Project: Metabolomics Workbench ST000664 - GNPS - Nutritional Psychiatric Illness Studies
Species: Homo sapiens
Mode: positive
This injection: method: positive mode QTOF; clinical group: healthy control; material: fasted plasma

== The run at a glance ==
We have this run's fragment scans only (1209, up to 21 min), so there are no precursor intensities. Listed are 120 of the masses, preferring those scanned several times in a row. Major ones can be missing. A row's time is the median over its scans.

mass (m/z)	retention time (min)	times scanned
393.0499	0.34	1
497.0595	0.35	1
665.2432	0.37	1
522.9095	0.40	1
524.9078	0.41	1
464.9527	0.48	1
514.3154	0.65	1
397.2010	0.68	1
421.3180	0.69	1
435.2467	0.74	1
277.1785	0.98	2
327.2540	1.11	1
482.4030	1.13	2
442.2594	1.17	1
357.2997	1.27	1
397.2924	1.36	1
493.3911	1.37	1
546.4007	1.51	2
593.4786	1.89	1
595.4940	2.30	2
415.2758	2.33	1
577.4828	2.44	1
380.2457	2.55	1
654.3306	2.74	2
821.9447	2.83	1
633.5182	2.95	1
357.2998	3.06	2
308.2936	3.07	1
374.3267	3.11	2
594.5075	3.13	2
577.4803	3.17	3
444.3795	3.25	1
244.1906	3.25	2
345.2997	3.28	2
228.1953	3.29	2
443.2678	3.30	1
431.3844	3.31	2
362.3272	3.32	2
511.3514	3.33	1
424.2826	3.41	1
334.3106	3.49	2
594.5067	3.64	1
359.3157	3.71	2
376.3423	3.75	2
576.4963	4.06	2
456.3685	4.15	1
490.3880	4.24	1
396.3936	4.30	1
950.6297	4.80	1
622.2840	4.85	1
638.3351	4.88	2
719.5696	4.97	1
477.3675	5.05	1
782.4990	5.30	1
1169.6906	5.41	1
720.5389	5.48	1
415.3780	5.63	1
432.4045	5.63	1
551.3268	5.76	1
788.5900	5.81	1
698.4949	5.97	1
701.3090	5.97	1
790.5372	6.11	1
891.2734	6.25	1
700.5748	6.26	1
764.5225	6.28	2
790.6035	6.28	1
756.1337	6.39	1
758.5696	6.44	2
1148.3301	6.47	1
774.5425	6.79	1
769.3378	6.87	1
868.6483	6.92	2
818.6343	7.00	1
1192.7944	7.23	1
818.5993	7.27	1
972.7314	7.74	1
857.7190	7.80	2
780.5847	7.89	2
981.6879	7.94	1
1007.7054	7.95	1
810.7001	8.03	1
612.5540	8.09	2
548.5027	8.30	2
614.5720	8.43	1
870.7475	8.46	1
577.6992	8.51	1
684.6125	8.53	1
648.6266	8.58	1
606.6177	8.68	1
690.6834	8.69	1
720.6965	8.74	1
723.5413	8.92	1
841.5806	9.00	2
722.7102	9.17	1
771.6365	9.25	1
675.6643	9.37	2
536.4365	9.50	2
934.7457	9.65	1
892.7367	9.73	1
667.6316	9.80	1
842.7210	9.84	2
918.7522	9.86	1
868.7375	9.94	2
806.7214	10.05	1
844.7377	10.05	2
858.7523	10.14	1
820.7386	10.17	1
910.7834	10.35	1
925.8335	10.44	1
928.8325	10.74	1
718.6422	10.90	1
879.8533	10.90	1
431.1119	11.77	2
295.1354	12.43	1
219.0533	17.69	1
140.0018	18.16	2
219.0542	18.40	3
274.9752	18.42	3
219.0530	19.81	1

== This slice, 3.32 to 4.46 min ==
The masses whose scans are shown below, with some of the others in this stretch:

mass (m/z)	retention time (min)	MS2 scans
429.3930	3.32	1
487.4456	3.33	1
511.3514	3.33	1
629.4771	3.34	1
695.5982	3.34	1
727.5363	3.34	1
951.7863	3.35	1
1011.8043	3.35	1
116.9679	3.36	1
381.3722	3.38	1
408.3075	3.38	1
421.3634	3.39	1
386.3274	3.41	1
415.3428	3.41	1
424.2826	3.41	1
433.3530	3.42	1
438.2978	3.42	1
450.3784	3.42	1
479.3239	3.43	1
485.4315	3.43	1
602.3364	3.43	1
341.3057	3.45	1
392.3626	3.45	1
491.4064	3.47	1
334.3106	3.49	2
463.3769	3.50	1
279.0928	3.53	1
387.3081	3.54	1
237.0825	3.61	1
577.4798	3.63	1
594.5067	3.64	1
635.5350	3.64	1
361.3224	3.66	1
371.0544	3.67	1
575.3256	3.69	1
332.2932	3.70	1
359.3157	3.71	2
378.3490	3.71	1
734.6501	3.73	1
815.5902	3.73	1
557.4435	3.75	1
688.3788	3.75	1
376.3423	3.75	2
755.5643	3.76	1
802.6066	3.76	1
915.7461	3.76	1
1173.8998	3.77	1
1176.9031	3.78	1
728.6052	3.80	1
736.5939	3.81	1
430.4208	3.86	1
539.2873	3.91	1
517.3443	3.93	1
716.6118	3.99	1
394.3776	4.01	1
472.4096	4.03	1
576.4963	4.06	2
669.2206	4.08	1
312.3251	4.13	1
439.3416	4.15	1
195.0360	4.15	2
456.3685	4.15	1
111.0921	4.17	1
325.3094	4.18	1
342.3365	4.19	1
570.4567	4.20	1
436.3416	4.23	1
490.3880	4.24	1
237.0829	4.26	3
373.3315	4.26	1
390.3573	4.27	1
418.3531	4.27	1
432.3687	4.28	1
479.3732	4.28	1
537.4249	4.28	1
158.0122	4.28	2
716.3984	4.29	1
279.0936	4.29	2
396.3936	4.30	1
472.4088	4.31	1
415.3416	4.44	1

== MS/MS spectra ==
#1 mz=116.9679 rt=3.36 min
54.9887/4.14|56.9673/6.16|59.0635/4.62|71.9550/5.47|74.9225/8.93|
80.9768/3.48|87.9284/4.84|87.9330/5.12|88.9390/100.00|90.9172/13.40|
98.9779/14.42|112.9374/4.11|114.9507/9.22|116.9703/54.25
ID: Reads as inorganic or metal-containing ion. Confidence 0.80.

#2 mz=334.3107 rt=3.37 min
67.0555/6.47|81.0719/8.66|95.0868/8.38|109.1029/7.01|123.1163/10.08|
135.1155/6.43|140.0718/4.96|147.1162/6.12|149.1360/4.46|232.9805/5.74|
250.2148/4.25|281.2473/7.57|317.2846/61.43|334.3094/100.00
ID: Composition C22H40NO+; not identified further. A better scan would help confirm this. Confidence 0.97.
Fragment ions: 67.0555 C5H7+; 95.0868 C7H11+; 123.1163 C9H15+; 147.1162 C11H15+; 317.2846 C22H37O+ (loss of NH3); 334.3094 C22H40NO+ (precursor)

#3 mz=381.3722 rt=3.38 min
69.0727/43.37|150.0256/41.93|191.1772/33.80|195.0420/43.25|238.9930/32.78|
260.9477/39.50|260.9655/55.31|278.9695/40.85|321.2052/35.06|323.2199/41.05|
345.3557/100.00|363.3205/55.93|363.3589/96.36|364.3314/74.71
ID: Best ion formula, uncertain: C25H49O2+.

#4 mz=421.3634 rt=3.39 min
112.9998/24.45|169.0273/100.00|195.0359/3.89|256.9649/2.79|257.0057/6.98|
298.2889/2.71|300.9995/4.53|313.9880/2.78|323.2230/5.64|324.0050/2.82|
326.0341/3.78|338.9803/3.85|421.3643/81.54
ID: Best ion formula, uncertain: C25H50NaO3+. This ion alone may not settle the call.

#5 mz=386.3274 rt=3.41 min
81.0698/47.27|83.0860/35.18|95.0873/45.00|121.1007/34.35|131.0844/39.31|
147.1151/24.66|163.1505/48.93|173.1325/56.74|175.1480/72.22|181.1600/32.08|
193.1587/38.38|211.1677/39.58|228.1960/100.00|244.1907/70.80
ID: Best ion formula, uncertain: C22H44NO4+. A better scan would help confirm this. Confidence 0.78.
Fragment ions: 81.0698 C6H9+; 83.0860 C6H11+; 121.1007 C9H13+; 173.1325 C13H17+; 175.1480 C13H19+; 181.1600 C12H21O+; 193.1587 C13H21O+; 228.1960 C13H26NO2+; 244.1907 C13H26NO3+

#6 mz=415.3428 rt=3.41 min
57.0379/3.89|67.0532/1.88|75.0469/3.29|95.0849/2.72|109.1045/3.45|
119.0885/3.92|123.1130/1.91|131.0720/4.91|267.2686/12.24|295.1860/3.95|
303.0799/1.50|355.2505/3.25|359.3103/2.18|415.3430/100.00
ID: Best ion formula, uncertain: C24H47O5+. A better scan would help confirm this.

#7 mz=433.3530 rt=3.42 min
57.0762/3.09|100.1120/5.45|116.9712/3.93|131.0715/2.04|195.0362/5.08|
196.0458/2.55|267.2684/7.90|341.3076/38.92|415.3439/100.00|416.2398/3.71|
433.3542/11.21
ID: [M+H]+ of C24H48O6; a weak lead is 3-(2,3-Dihydroxypropoxy)-2-hydroxypropyl stearate, CCCCCCCCCCCCCCCCCC(=O)OCC(O)COCC(O)CO or something close to it. Confidence 0.63.
Fragment ions: 267.2684 C18H35O+; 341.3076 C21H41O3+ (loss of C3H8O3); 415.3439 C24H47O5+ (loss of H2O); 433.3542 C24H49O6+ (precursor)

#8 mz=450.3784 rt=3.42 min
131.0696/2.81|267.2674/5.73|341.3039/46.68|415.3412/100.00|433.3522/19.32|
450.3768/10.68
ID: Comes out with scan 7, and the two masses fit one molecule, C24H48O6, as [M+H]+ there and [M+NH4]+ here. [M+NH4]+ of C24H48O6; a weak lead is 3-(2,3-Dihydroxypropoxy)-2-hydroxypropyl stearate, CCCCCCCCCCCCCCCCCC(=O)OCC(O)COCC(O)CO or something close to it. Confidence 0.65. Class: Glycerolipids.
Fragment ions: 341.3039 C21H41O3+; 415.3412 C24H47O5+ (loss of H2O + NH3); 433.3522 C24H49O6+ (loss of NH3); 450.3768 C24H52NO6+ (precursor)

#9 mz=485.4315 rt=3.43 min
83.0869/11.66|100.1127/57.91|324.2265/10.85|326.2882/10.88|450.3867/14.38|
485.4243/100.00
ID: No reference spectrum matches. Candidate ion formulas, none certain: C28H57N2O4+ 0.17. Small ions: 100.1127 C6H14N+, 83.0869 C6H11+.

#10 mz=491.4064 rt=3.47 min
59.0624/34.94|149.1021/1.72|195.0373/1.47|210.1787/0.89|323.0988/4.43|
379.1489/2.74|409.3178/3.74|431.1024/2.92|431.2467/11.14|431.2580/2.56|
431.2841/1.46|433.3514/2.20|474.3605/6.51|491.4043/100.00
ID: Best ion formula, uncertain: C26H55N2O6+. This ion alone may not settle the call.

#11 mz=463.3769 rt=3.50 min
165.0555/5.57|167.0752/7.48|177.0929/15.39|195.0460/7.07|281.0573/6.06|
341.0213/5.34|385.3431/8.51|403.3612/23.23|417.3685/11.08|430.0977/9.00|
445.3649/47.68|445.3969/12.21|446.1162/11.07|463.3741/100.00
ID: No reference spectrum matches. No formula scored well.

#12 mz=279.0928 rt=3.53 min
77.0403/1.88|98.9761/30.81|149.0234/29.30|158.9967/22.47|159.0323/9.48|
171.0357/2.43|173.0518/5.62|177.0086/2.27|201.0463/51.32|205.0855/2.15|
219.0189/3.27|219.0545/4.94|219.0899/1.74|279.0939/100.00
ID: Triphenylphosphine oxide, O=P(c1ccccc1)(c1ccccc1)c1ccccc1 or a close isomer (C18H15OP, [M+H]+).

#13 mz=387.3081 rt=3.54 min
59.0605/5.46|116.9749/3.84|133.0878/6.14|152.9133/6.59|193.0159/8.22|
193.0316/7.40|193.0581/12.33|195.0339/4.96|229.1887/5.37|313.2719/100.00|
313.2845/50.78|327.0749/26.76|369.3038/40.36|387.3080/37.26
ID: Best ion formula, uncertain: C22H43O5+. A better scan would help confirm this.

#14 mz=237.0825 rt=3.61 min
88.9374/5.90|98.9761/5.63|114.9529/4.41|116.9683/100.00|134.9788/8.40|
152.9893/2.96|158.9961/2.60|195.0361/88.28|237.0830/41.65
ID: Reads as inorganic or metal-containing ion. Confidence 0.93.

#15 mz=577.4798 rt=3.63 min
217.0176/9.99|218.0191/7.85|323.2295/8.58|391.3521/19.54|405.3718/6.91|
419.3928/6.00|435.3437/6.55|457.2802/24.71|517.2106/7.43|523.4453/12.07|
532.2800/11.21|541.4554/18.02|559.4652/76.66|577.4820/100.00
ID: Best ion formula, uncertain: C36H65O5+. This ion alone may not settle the call.

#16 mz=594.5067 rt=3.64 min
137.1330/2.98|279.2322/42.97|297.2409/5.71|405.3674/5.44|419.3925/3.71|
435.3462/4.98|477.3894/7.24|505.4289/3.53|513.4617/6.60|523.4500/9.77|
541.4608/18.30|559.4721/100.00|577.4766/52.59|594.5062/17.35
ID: Ion C36H68NO5+, likely [M+NH4]+ of C36H64O5; structure open. Confidence 0.85.
Fragment ions: 279.2322 C18H31O2+; 297.2409 C18H33O3+; 435.3462 C27H47O4+; 523.4500 C36H59O2+; 541.4608 C36H61O3+ (loss of 2 H2O + NH3); 559.4721 C36H63O4+ (loss of H2O + NH3); 594.5062 C36H68NO5+ (precursor)

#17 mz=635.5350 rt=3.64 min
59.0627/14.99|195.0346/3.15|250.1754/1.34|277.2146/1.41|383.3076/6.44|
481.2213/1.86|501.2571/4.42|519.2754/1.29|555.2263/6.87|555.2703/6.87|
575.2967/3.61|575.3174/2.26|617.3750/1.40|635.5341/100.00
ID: Best ion formula, uncertain: C38H71N2O5+. This ion alone may not settle the call.

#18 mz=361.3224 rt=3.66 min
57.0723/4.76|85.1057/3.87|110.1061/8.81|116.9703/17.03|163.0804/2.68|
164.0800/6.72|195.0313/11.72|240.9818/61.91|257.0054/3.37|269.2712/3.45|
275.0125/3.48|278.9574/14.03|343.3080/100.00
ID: Best ion formula, uncertain: C21H43O4+. The selected precursor is its M+2 isotope peak.

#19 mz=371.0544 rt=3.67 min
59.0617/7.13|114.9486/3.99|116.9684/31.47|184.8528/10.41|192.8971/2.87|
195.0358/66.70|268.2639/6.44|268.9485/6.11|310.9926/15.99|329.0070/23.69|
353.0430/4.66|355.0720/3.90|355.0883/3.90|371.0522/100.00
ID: Reads as metal adduct ion. Confidence 0.78.

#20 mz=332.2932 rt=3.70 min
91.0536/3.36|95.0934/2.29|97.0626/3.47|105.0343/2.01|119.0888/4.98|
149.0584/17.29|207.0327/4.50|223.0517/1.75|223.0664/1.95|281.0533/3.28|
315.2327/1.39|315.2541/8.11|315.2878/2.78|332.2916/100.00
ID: Best ion formula, uncertain: C20H39NNaO+. This ion alone may not settle the call.

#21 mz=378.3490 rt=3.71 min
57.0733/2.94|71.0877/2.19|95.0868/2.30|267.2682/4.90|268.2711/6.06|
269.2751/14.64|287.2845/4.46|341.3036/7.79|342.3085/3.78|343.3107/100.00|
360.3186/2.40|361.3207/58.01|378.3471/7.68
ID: Best ion formula, uncertain: C21H46NO4+. The selected precursor is its M+2 isotope peak. Confidence 0.69.

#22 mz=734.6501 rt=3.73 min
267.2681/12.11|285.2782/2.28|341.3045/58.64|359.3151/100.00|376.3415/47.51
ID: A weak lead: MG 18:0, C21H42O4, [2M+NH4]+. This ion alone may not settle the call. Confidence 0.68.
Fragment ions: 267.2681 C18H35O+; 341.3045 C21H41O3+; 359.3151 C21H43O4+; 376.3415 C21H46NO4+

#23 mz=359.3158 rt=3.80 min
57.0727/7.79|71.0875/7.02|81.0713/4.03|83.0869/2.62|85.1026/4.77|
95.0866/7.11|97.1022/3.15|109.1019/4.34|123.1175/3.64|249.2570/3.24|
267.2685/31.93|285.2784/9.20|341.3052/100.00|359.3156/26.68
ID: Appears at about the same time as scan 22, and together they fit one molecule, C21H42O4, as [2M+NH4]+ there and [M+H]+ here. C21H42O4, [M+H]+: MG 18:0 or an isomer (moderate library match). The spectrum gives chain length, not branching or attachment site. Class: monoacylglycerol.
Fragment ions: 83.0869 C6H11+; 95.0866 C7H11+; 97.1022 C7H13+; 109.1019 C8H13+; 123.1175 C9H15+; 249.2570 C18H33+; 267.2685 C18H35O+ (loss of C3H8O3); 285.2784 C18H37O2+ (loss of C3H6O2); 341.3052 C21H41O3+ (loss of H2O); 359.3156 C21H43O4+ (precursor)

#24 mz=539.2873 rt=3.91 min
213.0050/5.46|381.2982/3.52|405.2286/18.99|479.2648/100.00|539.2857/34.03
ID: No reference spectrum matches. Candidate ion formulas, none certain: C28H43O10+ 0.11.

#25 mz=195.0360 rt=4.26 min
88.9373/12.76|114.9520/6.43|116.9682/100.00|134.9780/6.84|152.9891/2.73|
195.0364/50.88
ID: Reads as inorganic or metal-containing ion. Confidence 0.80.

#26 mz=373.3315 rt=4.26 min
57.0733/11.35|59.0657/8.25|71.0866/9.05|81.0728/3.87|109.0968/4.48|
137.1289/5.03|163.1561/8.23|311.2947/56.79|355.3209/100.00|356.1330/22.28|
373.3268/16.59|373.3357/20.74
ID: Ion C22H45O4+, likely [M+H]+ of C22H44O4; structure open. Confidence 0.95. Class: Glycerolipids.
Fragment ions: 71.0866 C5H11+; 311.2947 C20H39O2+ (loss of C2H6O2); 355.3209 C22H43O3+ (loss of H2O); 373.3357 C22H45O4+ (precursor)

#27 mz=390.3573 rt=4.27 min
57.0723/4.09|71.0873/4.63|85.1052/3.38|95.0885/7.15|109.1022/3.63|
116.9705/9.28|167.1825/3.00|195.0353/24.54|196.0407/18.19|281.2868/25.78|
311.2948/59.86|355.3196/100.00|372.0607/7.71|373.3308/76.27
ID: Comes out with scan 26, and the two masses fit one molecule, C22H44O4, as [M+H]+ there and [M+NH4]+ here. So this ion is probably C22H48NO4+.
Fragment ions: 311.2948 C20H39O2+; 355.3196 C22H43O3+ (loss of H2O + NH3); 373.3308 C22H45O4+ (loss of NH3)

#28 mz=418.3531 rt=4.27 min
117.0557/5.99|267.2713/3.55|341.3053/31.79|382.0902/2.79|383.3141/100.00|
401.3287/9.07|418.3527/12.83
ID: Ion C23H48NO5+, likely [M+NH4]+ of C23H44O5; structure open. Confidence 0.99.
Fragment ions: 117.0557 C5H9O3+; 341.3053 C21H41O3+ (loss of C2H7NO2); 383.3141 C23H43O4+ (loss of H2O + NH3); 401.3287 C23H45O5+ (loss of NH3); 418.3527 C23H48NO5+ (precursor)

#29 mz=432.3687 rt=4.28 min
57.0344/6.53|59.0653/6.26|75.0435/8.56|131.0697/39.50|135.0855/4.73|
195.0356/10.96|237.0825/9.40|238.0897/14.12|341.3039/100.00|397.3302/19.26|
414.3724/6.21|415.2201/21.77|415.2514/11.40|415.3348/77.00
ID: Best ion formula, uncertain: C24H50NO5+.
Fragment ions: 57.0344 C3H5O+; 75.0435 C3H7O2+; 131.0697 C6H11O3+; 341.3039 C21H41O3+ (loss of C3H9NO2); 397.3302 C24H45O4+ (loss of H2O + NH3)

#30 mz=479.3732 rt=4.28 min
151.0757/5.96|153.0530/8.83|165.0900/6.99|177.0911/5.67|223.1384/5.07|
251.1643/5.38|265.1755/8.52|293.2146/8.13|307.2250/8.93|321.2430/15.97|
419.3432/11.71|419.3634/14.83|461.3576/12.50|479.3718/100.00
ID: Composition C29H51O5+; not identified further. A better scan would help confirm this.

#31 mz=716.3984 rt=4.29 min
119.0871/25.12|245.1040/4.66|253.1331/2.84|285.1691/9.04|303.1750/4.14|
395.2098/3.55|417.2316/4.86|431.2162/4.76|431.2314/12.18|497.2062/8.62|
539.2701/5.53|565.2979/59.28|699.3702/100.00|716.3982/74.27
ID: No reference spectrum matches. Candidate ion formulas, none certain: C43H53F3N3O3+ 0.09.

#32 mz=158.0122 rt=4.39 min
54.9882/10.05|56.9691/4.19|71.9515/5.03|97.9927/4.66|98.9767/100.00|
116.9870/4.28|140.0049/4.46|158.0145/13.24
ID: Reads as inorganic or metal-containing ion. Confidence 0.80.

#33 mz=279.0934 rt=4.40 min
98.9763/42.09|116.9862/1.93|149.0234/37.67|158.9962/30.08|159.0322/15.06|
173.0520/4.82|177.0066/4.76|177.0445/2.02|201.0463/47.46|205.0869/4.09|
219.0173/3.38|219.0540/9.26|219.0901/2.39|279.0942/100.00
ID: Triphenylphosphine oxide, O=P(c1ccccc1)(c1ccccc1)c1ccccc1 or a close isomer (C18H15OP, [M+H]+).

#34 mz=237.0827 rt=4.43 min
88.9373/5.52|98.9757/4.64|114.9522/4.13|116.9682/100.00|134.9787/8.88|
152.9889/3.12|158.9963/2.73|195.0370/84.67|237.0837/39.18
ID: Reads as inorganic or metal-containing ion. Confidence 0.93.

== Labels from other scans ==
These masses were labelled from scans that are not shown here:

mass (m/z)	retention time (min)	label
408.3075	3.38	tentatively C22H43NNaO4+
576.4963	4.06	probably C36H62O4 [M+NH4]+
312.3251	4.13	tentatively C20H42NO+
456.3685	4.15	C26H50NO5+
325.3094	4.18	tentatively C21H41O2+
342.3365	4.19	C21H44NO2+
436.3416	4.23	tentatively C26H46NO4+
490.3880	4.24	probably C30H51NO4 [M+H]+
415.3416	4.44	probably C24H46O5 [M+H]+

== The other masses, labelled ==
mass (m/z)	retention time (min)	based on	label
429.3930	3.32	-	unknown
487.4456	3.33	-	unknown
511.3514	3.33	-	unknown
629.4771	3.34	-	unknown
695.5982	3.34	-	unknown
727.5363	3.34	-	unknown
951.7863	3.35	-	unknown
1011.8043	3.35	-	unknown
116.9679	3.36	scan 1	probably an inorganic or metal-containing ion
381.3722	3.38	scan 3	tentatively C25H49O2+
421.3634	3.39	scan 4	tentatively C25H50NaO3+
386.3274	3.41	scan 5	tentatively C22H44NO4+
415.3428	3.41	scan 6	tentatively C24H47O5+
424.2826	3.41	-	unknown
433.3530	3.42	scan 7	tentatively 3-(2,3-Dihydroxypropoxy)-2-hydroxypropyl stearate or an isomer, C24H48O6 [M+H]+, usually a lab contaminant
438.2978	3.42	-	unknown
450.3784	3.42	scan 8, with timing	probably [M+NH4]+ of the molecule that gives 433.3530 (C24H48O6), usually a lab contaminant
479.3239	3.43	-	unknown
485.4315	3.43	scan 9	unknown
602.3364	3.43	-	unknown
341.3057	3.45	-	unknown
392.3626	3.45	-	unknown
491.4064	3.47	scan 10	tentatively C26H55N2O6+
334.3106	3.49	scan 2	probably C22H40NO+
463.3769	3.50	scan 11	unknown
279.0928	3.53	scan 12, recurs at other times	likely Triphenylphosphine oxide or an isomer, C18H15OP [M+H]+, usually a lab contaminant (perhaps background, or a peak's tail)
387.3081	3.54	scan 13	tentatively C22H43O5+
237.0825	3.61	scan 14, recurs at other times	probably an inorganic or metal-containing ion (perhaps background, or a peak's tail)
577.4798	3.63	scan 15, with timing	probably [M+H]+ of the molecule that gives 594.5067 (C36H64O5)
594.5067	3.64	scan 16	probably C36H64O5 [M+NH4]+
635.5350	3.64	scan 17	tentatively C38H71N2O5+
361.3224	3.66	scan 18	perhaps an isotope peak of C21H43O4+
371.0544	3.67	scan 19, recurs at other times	probably a metal adduct ion (perhaps background, or a peak's tail)
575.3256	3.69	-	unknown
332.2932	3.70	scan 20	tentatively C20H39NNaO+
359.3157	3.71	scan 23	tentatively MG 18:0 or an isomer, C21H42O4 [M+H]+
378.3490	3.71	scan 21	perhaps an isotope peak of C21H46NO4+
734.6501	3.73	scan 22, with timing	probably [2M+NH4]+ of the molecule that gives 359.3157 (tentatively MG 18:0 or an isomer)
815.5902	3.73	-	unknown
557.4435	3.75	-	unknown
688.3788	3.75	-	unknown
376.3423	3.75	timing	probably [M+NH4]+ of the molecule that gives 359.3157 (tentatively MG 18:0 or an isomer)
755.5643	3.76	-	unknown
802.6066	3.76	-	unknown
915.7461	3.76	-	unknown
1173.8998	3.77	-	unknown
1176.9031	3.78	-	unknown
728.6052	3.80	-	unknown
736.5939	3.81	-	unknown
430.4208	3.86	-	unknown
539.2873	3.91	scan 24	unknown
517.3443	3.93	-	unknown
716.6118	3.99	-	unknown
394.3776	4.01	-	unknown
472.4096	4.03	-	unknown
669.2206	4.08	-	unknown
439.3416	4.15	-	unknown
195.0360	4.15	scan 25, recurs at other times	probably an inorganic or metal-containing ion (perhaps background, or a peak's tail)
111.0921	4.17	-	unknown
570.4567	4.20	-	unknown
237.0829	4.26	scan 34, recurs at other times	probably an inorganic or metal-containing ion (perhaps background, or a peak's tail)
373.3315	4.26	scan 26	probably C22H44O4 [M+H]+
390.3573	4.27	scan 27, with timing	probably [M+NH4]+ of the molecule that gives 373.3315 (C22H44O4)
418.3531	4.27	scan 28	probably C23H44O5 [M+NH4]+
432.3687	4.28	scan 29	tentatively C24H50NO5+
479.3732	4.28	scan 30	probably C29H51O5+
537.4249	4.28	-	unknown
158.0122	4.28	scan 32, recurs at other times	probably an inorganic or metal-containing ion (perhaps background, or a peak's tail)
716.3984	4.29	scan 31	unknown
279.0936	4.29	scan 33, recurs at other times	likely Triphenylphosphine oxide or an isomer, C18H15OP [M+H]+, usually a lab contaminant (perhaps background, or a peak's tail)
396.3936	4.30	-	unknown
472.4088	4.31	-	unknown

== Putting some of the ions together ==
- At 3.42 min, 2 masses probably come from one molecule, tentatively 3-(2,3-Dihydroxypropoxy)-2-hydroxypropyl stearate or an isomer (C24H48O6), usually a lab contaminant: 433.3530 [M+H]+ and 450.3784 [M+NH4]+.
- At 3.64 min, 2 masses probably come from one molecule, C36H64O5: 594.5067 [M+NH4]+ and 577.4798 [M+H]+.
- At 3.71 min, 3 masses probably come from one molecule, tentatively MG 18:0 or an isomer (C21H42O4): 359.3157 [M+H]+, 376.3423 [M+NH4]+ and 734.6501 [2M+NH4]+.
- At 4.26 min, 2 masses probably come from one molecule, C22H44O4: 373.3315 [M+H]+ and 390.3573 [M+NH4]+.